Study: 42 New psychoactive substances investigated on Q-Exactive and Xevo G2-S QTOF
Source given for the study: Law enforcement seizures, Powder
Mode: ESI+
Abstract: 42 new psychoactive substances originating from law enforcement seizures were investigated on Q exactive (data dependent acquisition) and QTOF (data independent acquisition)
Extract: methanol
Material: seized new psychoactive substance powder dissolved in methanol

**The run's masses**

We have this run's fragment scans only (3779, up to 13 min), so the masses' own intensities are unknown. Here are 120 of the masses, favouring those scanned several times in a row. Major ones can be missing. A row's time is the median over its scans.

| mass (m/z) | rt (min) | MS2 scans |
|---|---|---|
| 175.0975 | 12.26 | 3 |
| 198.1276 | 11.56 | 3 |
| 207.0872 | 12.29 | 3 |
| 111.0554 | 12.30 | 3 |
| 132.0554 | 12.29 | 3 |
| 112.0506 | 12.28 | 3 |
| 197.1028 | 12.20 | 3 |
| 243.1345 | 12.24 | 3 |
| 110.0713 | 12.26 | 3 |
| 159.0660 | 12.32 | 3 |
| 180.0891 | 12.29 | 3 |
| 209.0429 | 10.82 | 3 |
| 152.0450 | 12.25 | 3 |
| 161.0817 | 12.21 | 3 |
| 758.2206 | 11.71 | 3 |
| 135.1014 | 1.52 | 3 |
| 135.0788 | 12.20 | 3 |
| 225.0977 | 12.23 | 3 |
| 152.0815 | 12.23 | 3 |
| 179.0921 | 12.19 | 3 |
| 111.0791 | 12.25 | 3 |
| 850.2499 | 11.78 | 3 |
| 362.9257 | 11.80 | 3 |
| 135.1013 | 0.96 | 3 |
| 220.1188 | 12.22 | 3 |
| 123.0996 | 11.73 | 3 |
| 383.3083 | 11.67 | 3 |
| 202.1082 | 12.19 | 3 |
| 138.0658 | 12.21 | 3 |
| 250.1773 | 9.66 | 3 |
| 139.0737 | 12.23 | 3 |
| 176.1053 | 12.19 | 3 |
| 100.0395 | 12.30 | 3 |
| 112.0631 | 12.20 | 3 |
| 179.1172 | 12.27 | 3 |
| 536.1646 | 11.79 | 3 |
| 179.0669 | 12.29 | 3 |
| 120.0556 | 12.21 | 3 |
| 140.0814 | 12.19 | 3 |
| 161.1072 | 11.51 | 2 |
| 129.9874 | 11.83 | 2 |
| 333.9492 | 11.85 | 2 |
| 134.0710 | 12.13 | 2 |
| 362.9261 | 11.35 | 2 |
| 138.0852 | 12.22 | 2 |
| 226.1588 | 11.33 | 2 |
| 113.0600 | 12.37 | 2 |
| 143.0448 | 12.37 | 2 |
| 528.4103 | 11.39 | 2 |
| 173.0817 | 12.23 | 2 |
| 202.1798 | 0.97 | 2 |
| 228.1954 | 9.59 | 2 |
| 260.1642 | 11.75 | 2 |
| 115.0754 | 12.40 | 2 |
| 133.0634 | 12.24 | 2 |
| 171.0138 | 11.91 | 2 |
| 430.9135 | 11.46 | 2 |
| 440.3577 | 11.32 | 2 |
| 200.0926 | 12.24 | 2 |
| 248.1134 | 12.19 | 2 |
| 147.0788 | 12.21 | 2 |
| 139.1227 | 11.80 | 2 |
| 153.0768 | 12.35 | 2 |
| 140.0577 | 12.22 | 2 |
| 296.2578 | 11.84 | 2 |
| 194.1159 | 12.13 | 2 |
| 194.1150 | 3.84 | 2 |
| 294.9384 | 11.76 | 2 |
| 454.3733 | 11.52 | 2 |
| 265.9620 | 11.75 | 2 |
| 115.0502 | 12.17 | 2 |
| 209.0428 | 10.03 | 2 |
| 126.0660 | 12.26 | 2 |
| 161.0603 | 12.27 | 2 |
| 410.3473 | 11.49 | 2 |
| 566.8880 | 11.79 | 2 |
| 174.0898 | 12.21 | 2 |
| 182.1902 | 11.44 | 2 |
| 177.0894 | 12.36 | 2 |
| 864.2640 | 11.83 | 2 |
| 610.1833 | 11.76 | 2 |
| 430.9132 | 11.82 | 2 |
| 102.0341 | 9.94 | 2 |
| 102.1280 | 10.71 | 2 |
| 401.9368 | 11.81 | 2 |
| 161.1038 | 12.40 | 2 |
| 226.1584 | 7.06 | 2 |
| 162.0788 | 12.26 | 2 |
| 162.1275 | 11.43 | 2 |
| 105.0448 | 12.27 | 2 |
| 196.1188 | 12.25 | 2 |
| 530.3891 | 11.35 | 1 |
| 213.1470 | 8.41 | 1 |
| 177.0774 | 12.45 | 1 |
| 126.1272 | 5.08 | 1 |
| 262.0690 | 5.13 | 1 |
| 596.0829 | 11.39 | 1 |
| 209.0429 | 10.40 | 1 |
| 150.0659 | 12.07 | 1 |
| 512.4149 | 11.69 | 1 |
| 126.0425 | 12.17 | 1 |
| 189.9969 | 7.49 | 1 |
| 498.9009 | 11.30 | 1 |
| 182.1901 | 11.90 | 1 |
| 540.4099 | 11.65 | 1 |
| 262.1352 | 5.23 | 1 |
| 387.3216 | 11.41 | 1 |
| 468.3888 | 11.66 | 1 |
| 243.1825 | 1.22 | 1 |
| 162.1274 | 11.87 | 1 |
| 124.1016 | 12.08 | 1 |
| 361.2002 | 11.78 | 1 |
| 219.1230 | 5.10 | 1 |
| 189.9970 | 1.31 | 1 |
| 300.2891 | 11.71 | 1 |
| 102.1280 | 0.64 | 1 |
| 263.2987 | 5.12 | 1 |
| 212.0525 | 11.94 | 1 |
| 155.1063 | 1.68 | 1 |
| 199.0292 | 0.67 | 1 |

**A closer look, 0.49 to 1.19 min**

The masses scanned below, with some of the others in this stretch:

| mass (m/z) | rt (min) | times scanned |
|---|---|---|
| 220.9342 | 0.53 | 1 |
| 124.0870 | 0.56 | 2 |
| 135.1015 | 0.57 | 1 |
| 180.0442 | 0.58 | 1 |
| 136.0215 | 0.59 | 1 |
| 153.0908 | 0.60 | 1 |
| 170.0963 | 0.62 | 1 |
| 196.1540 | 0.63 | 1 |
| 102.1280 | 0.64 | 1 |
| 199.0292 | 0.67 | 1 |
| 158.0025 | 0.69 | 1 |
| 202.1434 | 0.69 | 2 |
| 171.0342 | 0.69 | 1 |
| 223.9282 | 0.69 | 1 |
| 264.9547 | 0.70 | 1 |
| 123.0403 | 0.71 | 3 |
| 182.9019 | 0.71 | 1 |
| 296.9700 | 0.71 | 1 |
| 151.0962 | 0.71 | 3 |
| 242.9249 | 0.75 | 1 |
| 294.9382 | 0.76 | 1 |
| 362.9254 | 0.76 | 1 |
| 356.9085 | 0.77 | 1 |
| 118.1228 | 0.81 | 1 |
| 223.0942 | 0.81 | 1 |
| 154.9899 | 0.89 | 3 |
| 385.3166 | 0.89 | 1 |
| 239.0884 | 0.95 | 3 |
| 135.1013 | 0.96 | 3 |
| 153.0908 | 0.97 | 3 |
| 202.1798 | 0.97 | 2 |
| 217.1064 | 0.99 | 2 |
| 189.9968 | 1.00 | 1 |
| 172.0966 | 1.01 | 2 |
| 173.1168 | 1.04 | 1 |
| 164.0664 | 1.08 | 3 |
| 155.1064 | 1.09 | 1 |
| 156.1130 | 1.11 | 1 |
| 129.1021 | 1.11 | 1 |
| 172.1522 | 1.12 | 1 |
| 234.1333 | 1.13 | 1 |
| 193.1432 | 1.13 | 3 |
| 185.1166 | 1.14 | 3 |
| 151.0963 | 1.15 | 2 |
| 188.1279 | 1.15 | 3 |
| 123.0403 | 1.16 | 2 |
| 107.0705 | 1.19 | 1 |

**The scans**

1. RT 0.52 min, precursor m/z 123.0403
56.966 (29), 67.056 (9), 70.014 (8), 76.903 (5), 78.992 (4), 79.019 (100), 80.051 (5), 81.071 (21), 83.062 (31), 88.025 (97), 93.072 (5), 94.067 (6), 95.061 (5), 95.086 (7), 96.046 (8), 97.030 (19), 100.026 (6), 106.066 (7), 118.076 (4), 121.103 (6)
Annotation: No formula scored well. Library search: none.

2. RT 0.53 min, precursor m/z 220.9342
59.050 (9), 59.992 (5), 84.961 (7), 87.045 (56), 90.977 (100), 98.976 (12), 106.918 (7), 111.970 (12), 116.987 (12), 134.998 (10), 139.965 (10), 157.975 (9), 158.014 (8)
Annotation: Reads as inorganic or metal-containing ion. This scan alone may not settle the call.

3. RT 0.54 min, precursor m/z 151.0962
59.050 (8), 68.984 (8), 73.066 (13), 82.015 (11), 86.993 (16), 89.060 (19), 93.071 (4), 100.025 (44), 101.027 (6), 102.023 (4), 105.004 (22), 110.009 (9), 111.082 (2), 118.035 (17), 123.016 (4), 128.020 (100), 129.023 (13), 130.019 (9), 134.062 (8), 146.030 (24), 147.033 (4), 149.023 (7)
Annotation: Composition C6H15O4+; not identified further. Much of the strong signal is not assigned to this ion.

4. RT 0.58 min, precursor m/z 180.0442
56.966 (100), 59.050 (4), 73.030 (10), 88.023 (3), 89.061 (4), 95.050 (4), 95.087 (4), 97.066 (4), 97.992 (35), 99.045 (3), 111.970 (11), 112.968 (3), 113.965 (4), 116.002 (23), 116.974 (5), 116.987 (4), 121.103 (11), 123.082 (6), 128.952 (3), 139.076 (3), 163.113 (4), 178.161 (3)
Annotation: Reads as calcium adduct ion (CaC6H10N3O+).

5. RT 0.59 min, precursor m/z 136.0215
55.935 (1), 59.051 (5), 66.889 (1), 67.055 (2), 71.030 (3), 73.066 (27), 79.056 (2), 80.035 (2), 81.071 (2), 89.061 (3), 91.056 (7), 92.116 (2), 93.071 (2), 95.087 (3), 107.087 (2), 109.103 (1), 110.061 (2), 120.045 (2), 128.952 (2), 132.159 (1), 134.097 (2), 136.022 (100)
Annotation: Small ions: 59.051 C3H7O+. No formula scored well. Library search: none.

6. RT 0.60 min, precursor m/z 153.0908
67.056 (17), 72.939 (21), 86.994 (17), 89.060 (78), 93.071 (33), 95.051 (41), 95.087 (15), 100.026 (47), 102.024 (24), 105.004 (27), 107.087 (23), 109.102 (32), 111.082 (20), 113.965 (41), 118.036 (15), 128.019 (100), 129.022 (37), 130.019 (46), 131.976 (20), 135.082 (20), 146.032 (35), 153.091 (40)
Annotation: Likely formula C9H12O2 ([M+H]+, ion C9H13O2+). Much of the strong signal is not assigned to this ion.

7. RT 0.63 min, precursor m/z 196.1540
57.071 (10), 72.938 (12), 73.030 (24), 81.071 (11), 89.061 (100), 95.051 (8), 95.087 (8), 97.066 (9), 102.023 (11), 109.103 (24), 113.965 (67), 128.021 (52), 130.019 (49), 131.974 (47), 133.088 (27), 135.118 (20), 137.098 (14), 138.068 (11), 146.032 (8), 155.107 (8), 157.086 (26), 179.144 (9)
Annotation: Likely formula C8H18O4 ([M+NH4]+, ion C8H22NO4+). Much of the strong signal is not assigned to this ion.

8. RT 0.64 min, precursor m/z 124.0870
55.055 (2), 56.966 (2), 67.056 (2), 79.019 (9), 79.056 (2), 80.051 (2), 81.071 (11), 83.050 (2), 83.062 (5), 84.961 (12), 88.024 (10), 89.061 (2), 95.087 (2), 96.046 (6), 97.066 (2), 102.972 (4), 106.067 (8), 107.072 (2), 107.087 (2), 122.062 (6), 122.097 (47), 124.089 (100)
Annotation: Tentative composition C6H10N3+.

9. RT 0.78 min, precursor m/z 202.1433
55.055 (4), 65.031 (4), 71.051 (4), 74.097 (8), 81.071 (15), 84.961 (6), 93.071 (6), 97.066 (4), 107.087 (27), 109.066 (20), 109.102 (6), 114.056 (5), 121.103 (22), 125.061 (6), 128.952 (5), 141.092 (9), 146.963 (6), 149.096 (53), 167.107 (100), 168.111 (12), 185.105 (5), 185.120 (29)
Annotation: Composition C10H20NO3+; not identified further. Class: Lactones.
Fragment ions: 167.107 C10H15O2+ (H2O + NH3 lost); 149.096 C10H13O+ (2 H2O + NH3 lost); 141.092 C8H13O2+ (C2H7NO lost); 125.061 C7H9O2+; 121.103 C9H13+; 109.102 C8H13+ (C2H7NO3 lost); 109.066 C7H9O+; 107.087 C8H11+; 97.066 C6H9O+; 93.071 C7H9+; 81.071 C6H9+; 71.051 C4H7O+; 55.055 C4H7+

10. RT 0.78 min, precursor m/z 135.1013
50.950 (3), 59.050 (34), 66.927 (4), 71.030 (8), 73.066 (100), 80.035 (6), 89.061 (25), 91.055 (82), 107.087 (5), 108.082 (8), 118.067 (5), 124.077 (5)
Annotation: Likely formula C6H14O3 ([M+H]+, ion C6H15O3+).
Candidates for C6H14O3 [M+H]+, with the chance of each: 2-(2-Ethoxyethoxy)ethanol, CCOCCOCCO 0.34; Diglyme, COCCOCCOC 0.06; other 0.60
Fragment ions: 89.061 C4H9O2+ (C2H6O lost); 73.066 C4H9O+ (C2H6O2 lost); 59.050 C3H7O+ (C3H8O2 lost)

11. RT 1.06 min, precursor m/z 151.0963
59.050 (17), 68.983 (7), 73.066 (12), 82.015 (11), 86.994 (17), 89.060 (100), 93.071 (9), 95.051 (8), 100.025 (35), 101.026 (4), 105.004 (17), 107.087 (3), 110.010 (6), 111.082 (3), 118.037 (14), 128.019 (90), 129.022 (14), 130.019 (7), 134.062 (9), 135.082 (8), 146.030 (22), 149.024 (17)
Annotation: [M+H]+ of C6H14O4; a weak lead is Triethylene glycol, OCCOCCOCCO or something close to it. Much of the strong signal is not assigned to this ion.

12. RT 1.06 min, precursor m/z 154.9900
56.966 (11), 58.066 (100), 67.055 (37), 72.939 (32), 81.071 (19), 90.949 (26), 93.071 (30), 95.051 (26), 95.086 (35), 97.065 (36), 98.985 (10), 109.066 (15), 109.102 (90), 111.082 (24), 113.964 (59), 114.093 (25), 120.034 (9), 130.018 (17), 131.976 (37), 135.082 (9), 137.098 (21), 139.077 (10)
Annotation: No formula scored well. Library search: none.

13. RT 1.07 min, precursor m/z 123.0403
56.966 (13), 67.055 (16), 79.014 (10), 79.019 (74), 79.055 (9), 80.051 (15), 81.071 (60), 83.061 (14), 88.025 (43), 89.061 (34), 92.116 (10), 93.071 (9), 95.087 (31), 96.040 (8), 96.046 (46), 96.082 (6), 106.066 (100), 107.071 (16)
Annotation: No formula scored well. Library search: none.

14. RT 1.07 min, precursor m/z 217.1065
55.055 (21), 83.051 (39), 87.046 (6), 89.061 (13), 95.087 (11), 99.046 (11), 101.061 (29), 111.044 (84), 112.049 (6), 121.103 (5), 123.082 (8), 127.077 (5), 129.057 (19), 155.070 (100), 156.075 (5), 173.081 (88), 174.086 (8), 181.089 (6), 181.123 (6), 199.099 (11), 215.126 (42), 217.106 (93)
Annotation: Composition C10H17O5+; not identified further.
Fragment ions: 217.106 C10H17O5+ precursor; 173.081 C8H13O4+ (C2H4O lost); 155.070 C8H11O3+ (C2H6O2 lost); 129.057 C6H9O3+ (C4H8O2 lost); 127.077 C7H11O2+ (C3H6O3 lost); 123.082 C8H11O+ (C2H6O4 lost); 121.103 C9H13+ (CH4O5 lost); 111.044 C6H7O2+; 101.061 C5H9O2+; 99.046 C5H7O2+; 95.087 C7H11+; 89.061 C4H9O2+; 87.046 C4H7O2+; 83.051 C5H7O+; 55.055 C4H7+

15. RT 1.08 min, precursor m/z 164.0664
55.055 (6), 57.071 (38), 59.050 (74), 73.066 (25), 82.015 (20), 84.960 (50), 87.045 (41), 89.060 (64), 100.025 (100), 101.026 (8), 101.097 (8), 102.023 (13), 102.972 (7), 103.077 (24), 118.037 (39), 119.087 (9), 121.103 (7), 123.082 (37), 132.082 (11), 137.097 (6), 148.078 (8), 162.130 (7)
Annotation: Small ions: 119.087 C9H11+. No formula scored well. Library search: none.

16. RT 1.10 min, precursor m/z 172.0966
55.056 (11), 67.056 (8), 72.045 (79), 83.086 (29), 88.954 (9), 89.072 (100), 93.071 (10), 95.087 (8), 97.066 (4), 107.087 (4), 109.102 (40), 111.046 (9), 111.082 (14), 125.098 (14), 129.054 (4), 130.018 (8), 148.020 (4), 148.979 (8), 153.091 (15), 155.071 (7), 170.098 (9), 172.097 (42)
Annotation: Tentative composition C8H14NO3+.

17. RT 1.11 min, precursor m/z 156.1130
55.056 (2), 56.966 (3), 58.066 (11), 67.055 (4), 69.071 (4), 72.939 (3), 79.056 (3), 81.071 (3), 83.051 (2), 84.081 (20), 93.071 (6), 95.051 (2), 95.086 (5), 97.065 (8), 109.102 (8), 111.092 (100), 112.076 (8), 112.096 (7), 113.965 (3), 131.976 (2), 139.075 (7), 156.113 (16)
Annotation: Likely formula C7H13N3O ([M+H]+, ion C7H14N3O+). Class: Carboxylic acids and derivatives.
Fragment ions: 156.113 C7H14N3O+ precursor; 112.076 C6H10NO+ (CH4N2 lost); 111.092 C6H11N2+ (CH3NO lost); 97.065 C6H9O+ (CH5N3 lost); 84.081 C5H10N+ (C2H4N2O lost); 67.055 C5H7+ (C2H7N3O lost); 58.066 C3H8N+ (C4H6N2O lost)

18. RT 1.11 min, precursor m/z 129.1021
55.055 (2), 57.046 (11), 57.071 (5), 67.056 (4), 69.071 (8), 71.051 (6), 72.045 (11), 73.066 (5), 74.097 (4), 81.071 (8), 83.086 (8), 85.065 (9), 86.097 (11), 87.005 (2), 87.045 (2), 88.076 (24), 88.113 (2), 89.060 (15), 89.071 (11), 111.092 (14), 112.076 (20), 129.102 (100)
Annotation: Composition C6H13N2O+; not identified further.
Fragment ions: 129.102 C6H13N2O+ precursor; 112.076 C6H10NO+ (NH3 lost); 111.092 C6H11N2+ (H2O lost); 89.071 C3H9N2O+ (C3H4 lost); 88.076 C4H10NO+ (C2H3N lost); 86.097 C5H12N+ (HNCO lost); 85.065 C5H9O+ (CH4N2 lost); 74.097 C4H12N+ (C2HNO lost); 73.066 C4H9O+ (C2H4N2 lost); 72.045 C3H6NO+ (C3H7N lost); 71.051 C4H7O+ (C2H6N2 lost); 69.071 C5H9+ (CH4N2O lost); 67.056 C5H7+ (CH6N2O lost); 57.071 C4H9+ (C2H4N2O lost); 57.046 C2H5N2+ (C4H8O lost); 55.055 C4H7+ (C2H6N2O lost)

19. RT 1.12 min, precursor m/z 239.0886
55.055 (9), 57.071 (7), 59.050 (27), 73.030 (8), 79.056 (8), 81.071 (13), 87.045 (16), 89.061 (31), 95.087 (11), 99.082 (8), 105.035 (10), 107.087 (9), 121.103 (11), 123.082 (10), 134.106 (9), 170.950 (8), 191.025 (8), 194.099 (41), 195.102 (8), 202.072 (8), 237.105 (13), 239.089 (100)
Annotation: Composition C10H16NaO5+; not identified further. Another ion of the same compound would help confirm this.
Fragment ions: 239.089 C10H16NaO5+ precursor; 123.082 C8H11O+; 121.103 C9H13+; 107.087 C8H11+; 105.035 C7H5O+; 99.082 C6H11O+; 95.087 C7H11+; 89.061 C4H9O2+; 87.045 C4H7O2+; 81.071 C6H9+; 79.056 C6H7+; 73.030 C3H5O2+; 59.050 C3H7O+; 57.071 C4H9+; 55.055 C4H7+

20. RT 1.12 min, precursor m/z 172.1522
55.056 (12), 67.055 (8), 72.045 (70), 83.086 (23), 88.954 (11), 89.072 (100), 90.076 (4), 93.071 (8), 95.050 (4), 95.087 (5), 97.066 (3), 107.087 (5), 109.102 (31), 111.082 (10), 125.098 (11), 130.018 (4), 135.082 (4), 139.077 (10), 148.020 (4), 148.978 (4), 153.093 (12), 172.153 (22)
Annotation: Likely formula C9H18N2O ([M+H]+, ion C9H19N2O+). The selected precursor is its M+1 isotope peak.

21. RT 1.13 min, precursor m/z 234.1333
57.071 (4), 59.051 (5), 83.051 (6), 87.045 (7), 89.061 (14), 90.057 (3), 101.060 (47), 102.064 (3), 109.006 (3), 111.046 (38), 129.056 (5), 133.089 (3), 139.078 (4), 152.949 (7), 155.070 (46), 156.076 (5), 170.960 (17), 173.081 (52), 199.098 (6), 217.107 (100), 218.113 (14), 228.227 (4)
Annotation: Composition C10H20NO5+; not identified further.
Fragment ions: 217.107 C10H17O5+ (NH3 lost); 199.098 C10H15O4+ (H2O + NH3 lost); 173.081 C8H13O4+ (C2H7NO lost); 155.070 C8H11O3+; 129.056 C6H9O3+; 111.046 C6H7O2+; 101.060 C5H9O2+; 89.061 C4H9O2+; 87.045 C4H7O2+; 83.051 C5H7O+; 59.051 C3H7O+; 57.071 C4H9+

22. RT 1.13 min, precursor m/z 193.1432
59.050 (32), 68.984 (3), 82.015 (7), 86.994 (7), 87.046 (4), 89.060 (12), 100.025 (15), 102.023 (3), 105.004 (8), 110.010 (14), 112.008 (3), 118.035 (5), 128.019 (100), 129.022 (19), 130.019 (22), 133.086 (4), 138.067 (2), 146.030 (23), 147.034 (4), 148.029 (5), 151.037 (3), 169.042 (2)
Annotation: Tentative composition C9H21O4+. This spectrum alone may not be enough to confirm it. Much of the strong signal is not assigned to this ion.

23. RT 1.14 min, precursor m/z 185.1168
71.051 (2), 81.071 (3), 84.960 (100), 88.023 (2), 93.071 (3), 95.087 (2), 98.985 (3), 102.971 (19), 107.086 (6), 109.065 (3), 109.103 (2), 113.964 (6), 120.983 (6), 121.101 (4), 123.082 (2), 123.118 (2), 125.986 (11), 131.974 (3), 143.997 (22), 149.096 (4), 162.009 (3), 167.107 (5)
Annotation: Tentative composition C10H17O3+. This spectrum alone may not be enough to confirm it. Much of the strong signal is not assigned to this ion.

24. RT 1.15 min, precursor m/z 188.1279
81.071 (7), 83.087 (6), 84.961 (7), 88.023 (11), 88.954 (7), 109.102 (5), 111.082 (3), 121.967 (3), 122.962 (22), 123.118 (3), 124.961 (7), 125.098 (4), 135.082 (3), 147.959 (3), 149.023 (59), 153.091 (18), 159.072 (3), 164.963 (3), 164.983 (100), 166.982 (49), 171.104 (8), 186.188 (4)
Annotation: Likely formula C9H14O3 ([M+NH4]+, ion C9H18NO3+). Much of the strong signal is not assigned to this ion.

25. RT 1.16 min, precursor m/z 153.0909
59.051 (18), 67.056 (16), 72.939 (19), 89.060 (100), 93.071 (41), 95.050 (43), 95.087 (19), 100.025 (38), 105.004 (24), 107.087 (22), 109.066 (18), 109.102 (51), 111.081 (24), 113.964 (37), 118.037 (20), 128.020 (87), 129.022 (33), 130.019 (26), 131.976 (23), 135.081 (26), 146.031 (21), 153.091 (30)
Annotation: Likely formula C9H12O2 ([M+H]+, ion C9H13O2+).

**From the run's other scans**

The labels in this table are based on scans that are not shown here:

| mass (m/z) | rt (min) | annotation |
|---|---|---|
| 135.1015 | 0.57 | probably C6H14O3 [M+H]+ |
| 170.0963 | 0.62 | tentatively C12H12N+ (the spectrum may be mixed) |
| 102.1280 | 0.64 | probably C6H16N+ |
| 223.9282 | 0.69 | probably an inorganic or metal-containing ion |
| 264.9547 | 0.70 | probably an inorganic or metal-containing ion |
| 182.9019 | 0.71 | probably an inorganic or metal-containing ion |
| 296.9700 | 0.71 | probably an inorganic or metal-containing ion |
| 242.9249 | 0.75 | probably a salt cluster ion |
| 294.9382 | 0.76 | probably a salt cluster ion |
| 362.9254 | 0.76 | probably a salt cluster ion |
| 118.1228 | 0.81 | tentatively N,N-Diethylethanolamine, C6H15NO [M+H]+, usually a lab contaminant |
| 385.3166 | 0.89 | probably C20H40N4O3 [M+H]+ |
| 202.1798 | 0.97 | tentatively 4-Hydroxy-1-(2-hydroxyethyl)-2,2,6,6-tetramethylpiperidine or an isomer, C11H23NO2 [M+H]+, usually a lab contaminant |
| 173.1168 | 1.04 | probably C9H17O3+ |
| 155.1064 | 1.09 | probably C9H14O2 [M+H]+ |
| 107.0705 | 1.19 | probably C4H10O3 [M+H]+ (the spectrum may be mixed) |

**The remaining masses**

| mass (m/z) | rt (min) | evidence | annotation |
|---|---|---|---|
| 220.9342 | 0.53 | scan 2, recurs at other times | probably an inorganic or metal-containing ion (perhaps background, or a peak's tail) |
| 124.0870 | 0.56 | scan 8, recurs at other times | tentatively C6H10N3+ (perhaps background, or a peak's tail) |
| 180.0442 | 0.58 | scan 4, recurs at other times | probably a calcium adduct ion (perhaps background, or a peak's tail) |
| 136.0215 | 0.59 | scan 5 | unknown |
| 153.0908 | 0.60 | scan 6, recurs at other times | probably C9H12O2 [M+H]+ (the spectrum may be mixed) (perhaps background, or a peak's tail) |
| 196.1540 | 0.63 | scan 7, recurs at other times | probably C8H18O4 [M+NH4]+ (the spectrum may be mixed) (perhaps background, or a peak's tail) |
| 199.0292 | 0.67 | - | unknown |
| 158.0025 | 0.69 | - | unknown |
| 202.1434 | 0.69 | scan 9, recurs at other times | C10H20NO3+ (perhaps background, or a peak's tail) |
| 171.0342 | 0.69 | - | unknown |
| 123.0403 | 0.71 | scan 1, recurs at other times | unknown (perhaps background, or a peak's tail) |
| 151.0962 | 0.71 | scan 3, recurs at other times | probably C6H15O4+ (the spectrum may be mixed) (perhaps background, or a peak's tail) |
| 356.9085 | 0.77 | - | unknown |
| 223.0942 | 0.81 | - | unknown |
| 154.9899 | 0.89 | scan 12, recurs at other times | unknown (perhaps background, or a peak's tail) |
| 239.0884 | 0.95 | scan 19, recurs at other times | probably C10H16NaO5+ (perhaps background, or a peak's tail) |
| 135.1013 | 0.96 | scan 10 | probably C6H14O3 [M+H]+ |
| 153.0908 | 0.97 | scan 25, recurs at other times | probably C9H12O2 [M+H]+ (perhaps background, or a peak's tail) |
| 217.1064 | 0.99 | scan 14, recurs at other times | C10H17O5+ (perhaps background, or a peak's tail) |
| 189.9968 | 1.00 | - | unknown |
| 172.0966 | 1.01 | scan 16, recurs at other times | tentatively C8H14NO3+ (perhaps background, or a peak's tail) |
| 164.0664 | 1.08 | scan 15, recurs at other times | unknown (perhaps background, or a peak's tail) |
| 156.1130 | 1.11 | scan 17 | probably C7H13N3O [M+H]+ |
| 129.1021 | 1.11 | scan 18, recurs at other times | C6H13N2O+ (perhaps background, or a peak's tail) |
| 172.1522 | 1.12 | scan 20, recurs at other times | perhaps an isotope peak of C9H19N2O+ (perhaps background, or a peak's tail) |
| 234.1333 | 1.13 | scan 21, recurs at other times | C10H20NO5+ (perhaps background, or a peak's tail) |
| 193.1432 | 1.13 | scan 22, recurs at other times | tentatively C9H21O4+ (the spectrum may be mixed) (perhaps background, or a peak's tail) |
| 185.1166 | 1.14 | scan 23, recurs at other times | tentatively C10H17O3+ (the spectrum may be mixed) (perhaps background, or a peak's tail) |
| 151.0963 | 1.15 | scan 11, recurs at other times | tentatively Triethylene glycol or an isomer, C6H14O4 [M+H]+ (the spectrum may be mixed), usually a lab contaminant (perhaps background, or a peak's tail) |
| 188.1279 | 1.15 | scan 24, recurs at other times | probably C9H14O3 [M+NH4]+ (the spectrum may be mixed) (perhaps background, or a peak's tail) |
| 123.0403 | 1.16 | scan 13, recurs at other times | unknown (perhaps background, or a peak's tail) |